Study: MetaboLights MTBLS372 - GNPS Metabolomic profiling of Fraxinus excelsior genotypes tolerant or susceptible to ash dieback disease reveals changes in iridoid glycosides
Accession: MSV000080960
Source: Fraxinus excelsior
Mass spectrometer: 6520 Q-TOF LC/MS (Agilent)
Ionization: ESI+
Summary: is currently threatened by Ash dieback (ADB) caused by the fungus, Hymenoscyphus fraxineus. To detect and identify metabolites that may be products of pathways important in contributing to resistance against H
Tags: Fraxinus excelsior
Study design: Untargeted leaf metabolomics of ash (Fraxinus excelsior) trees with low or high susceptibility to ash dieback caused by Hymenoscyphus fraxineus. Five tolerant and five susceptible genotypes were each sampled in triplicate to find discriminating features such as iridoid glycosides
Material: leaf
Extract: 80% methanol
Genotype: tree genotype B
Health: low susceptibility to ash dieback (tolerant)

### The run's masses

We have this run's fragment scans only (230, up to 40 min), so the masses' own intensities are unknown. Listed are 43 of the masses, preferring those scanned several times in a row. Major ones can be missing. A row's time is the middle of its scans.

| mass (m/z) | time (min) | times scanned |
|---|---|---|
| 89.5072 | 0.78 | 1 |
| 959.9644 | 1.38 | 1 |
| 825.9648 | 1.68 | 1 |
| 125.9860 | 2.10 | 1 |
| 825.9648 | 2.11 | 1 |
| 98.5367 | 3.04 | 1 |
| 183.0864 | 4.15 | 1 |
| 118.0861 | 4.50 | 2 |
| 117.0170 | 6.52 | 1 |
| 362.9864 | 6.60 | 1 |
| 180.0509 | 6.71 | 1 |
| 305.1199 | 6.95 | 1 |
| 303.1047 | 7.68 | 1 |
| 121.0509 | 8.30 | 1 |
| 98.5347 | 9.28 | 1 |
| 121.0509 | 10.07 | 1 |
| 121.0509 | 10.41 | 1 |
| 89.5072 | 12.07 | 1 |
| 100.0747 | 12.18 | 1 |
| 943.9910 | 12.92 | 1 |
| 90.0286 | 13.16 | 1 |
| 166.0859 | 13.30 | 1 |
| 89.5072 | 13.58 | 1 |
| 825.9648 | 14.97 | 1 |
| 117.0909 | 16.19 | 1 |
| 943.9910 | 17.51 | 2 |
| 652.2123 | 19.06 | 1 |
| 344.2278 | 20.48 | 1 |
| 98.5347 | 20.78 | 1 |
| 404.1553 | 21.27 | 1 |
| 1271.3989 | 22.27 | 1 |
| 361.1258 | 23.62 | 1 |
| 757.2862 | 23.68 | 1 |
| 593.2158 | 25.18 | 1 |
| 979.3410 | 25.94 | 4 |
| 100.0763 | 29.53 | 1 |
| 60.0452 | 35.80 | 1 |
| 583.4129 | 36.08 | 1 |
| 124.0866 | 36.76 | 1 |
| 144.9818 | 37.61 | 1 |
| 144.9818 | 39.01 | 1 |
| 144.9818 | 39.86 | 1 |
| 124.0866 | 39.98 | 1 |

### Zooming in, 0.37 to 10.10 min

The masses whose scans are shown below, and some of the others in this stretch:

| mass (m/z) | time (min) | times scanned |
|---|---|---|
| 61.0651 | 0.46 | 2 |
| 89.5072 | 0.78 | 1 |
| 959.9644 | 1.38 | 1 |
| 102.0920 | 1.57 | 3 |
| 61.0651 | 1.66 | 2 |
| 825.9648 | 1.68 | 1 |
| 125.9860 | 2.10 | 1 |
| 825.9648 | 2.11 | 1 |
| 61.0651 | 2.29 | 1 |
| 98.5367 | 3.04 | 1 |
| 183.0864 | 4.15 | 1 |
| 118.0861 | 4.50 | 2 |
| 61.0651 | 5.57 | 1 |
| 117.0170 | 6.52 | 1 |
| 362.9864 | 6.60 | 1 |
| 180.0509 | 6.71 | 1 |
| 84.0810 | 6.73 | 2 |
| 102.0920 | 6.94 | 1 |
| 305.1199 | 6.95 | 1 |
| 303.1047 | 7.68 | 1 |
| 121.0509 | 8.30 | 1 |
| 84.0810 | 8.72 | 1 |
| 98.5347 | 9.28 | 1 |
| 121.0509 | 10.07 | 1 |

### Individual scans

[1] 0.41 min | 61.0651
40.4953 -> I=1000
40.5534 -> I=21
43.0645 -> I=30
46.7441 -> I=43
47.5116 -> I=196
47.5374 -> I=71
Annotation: Best ion formula, uncertain: C3H9O+. This scan alone may not settle the call. Much of the strong signal is not assigned to this ion.

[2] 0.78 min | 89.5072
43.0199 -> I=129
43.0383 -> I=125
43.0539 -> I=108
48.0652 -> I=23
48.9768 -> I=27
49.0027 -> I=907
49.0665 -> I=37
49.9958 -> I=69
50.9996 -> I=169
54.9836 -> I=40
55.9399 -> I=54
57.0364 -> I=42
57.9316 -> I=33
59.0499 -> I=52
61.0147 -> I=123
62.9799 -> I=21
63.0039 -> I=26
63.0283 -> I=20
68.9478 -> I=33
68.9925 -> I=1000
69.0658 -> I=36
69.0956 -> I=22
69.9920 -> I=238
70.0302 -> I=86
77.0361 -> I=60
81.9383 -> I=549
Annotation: No annotation.

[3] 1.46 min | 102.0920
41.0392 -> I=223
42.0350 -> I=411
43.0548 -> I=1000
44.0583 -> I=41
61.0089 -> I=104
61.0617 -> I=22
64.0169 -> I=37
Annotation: Best ion formula, uncertain: C5H12NO+. This ion alone may not settle the call. (p = 0.89).
Assigned peaks:
- 41.0392 = C3H5+ loss of C2H7NO
- 43.0548 = C3H7+ loss of C2H5NO

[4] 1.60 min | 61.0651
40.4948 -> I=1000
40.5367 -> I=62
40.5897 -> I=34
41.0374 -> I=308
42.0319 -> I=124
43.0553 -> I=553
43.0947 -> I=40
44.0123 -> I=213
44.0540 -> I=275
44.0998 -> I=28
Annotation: Best ion formula, uncertain: C3H9O+. This scan alone may not settle the call. Much of the strong signal is not assigned to this ion.

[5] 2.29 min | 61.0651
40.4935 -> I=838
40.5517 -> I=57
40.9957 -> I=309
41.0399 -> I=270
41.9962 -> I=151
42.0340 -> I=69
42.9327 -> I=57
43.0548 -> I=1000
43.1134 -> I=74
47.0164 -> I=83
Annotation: Best ion formula, uncertain: C3H9O+. This scan alone may not settle the call. Much of the strong signal is not assigned to this ion.

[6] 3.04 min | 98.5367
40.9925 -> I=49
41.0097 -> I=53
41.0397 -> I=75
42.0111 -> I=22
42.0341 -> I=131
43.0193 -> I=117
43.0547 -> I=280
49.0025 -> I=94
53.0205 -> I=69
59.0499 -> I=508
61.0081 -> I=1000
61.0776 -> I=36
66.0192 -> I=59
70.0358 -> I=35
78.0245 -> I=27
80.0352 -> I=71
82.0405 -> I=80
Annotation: Unassigned.

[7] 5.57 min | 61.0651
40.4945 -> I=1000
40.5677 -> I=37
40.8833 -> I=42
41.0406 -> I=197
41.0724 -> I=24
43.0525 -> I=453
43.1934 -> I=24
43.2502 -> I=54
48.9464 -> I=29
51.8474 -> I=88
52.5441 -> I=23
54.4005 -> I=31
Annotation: Best ion formula, uncertain: C3H9O+. This scan alone may not settle the call. Much of the strong signal is not assigned to this ion.

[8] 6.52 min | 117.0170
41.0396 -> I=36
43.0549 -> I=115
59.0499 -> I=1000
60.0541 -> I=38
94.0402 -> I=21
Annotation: No confident match or formula.

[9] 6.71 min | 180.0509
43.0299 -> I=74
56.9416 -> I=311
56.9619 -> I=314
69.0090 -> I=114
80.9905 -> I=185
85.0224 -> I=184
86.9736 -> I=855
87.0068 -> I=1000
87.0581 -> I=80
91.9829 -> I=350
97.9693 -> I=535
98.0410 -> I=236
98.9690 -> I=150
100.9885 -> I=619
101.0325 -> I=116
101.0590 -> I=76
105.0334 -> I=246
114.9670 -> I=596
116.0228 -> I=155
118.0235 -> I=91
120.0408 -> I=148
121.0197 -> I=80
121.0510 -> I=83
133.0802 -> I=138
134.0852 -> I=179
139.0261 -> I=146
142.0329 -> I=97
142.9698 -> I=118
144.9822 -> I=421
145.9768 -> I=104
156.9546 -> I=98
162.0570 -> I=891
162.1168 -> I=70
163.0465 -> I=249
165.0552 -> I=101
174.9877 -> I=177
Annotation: Low-mass fragments fit 87.0068 C3H3O3+, 69.0090 C2HN2O+.

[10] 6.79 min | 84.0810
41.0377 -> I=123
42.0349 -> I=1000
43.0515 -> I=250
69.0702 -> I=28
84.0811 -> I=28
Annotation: C5H10N+; most likely C5H9N as [M+H]+. No structure assigned. (p = 0.88).
Structure candidates for C5H9N [M+H]+, most likely first:
- Isovaleronitrile, CC(C)CC#N 21%
- not listed 79%
Assigned peaks:
- 41.0377 = C3H5+ loss of C2H5N
- 42.0349 = C2H4N+ loss of C3H6
- 84.0811 = C5H10N+ precursor

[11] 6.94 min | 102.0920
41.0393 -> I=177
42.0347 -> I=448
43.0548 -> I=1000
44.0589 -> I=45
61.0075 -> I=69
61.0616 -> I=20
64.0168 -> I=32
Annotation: Best ion formula, uncertain: C5H12NO+. (p = 0.87).
Assigned peaks:
- 41.0393 = C3H5+ loss of C2H7NO
- 42.0347 = C2H4N+ loss of C3H8O
- 43.0548 = C3H7+ loss of C2H5NO

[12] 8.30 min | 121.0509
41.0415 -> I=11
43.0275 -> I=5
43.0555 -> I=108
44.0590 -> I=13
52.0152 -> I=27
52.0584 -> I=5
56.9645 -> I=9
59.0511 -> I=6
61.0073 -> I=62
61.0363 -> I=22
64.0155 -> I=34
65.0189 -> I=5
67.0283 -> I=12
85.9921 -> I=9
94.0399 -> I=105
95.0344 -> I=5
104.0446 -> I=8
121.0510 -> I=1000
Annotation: Ion formula C5H5N4+; adduct and structure open.

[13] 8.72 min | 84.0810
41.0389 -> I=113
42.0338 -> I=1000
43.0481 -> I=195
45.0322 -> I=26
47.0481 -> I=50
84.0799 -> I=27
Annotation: C5H10N+; most likely C5H9N as [M+H]+. No structure assigned. (p = 0.85). Class: Organonitrogen compounds.
Structure candidates for C5H9N [M+H]+, most likely first:
- Isovaleronitrile, CC(C)CC#N 20%
- not listed 80%
Assigned peaks:
- 41.0389 = C3H5+ loss of C2H5N
- 42.0338 = C2H4N+ loss of C3H6
- 84.0799 = C5H10N+ precursor

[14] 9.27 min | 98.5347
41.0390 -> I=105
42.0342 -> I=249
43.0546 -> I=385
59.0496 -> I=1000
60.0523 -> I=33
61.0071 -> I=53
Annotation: Not annotated.

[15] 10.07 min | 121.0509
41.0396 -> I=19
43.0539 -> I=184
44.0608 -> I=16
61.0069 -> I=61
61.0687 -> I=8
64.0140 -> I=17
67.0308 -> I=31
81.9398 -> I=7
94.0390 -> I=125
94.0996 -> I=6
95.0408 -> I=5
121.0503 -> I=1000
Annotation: Ion formula C5H5N4+; adduct and structure open.

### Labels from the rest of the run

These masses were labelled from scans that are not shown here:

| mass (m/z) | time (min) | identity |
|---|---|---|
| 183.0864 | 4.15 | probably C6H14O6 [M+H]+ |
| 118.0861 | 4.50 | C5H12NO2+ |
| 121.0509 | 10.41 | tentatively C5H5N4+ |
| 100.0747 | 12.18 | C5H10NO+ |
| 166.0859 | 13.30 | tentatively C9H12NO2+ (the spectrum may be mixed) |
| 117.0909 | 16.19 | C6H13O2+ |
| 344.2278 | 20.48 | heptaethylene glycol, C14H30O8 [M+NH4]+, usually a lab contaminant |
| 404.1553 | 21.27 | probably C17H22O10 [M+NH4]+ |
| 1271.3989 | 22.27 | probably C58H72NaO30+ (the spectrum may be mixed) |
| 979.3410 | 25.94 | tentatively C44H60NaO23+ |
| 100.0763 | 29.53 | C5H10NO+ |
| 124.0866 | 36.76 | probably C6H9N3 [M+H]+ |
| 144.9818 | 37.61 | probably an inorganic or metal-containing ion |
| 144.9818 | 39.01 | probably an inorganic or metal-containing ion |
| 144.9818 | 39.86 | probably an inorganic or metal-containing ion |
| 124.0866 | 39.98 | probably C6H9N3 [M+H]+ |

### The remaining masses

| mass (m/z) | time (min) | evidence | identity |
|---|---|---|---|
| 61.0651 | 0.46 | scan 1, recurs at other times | tentatively C3H9O+ (the spectrum may be mixed) (perhaps background, or a peak's tail) |
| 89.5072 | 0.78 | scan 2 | unknown |
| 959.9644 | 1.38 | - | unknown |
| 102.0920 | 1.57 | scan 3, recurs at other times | tentatively C5H12NO+ (perhaps background, or a peak's tail) |
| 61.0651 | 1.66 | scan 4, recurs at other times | tentatively C3H9O+ (the spectrum may be mixed) (perhaps background, or a peak's tail) |
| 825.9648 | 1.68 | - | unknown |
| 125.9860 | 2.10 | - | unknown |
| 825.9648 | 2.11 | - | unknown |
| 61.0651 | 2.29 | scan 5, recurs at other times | tentatively C3H9O+ (the spectrum may be mixed) (perhaps background, or a peak's tail) |
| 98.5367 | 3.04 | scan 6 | unknown |
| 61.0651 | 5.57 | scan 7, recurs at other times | tentatively C3H9O+ (the spectrum may be mixed) (perhaps background, or a peak's tail) |
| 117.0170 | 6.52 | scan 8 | unknown |
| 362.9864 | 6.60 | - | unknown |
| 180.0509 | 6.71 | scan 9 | unknown |
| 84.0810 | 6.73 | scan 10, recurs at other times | probably C5H9N [M+H]+ (perhaps background, or a peak's tail) |
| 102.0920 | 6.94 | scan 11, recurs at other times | tentatively C5H12NO+ (perhaps background, or a peak's tail) |
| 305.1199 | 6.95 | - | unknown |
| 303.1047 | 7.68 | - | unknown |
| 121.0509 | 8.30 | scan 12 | probably C5H5N4+ |
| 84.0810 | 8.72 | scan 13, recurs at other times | probably C5H9N [M+H]+ (perhaps background, or a peak's tail) |
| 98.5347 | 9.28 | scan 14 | unknown |
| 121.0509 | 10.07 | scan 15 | probably C5H5N4+ |
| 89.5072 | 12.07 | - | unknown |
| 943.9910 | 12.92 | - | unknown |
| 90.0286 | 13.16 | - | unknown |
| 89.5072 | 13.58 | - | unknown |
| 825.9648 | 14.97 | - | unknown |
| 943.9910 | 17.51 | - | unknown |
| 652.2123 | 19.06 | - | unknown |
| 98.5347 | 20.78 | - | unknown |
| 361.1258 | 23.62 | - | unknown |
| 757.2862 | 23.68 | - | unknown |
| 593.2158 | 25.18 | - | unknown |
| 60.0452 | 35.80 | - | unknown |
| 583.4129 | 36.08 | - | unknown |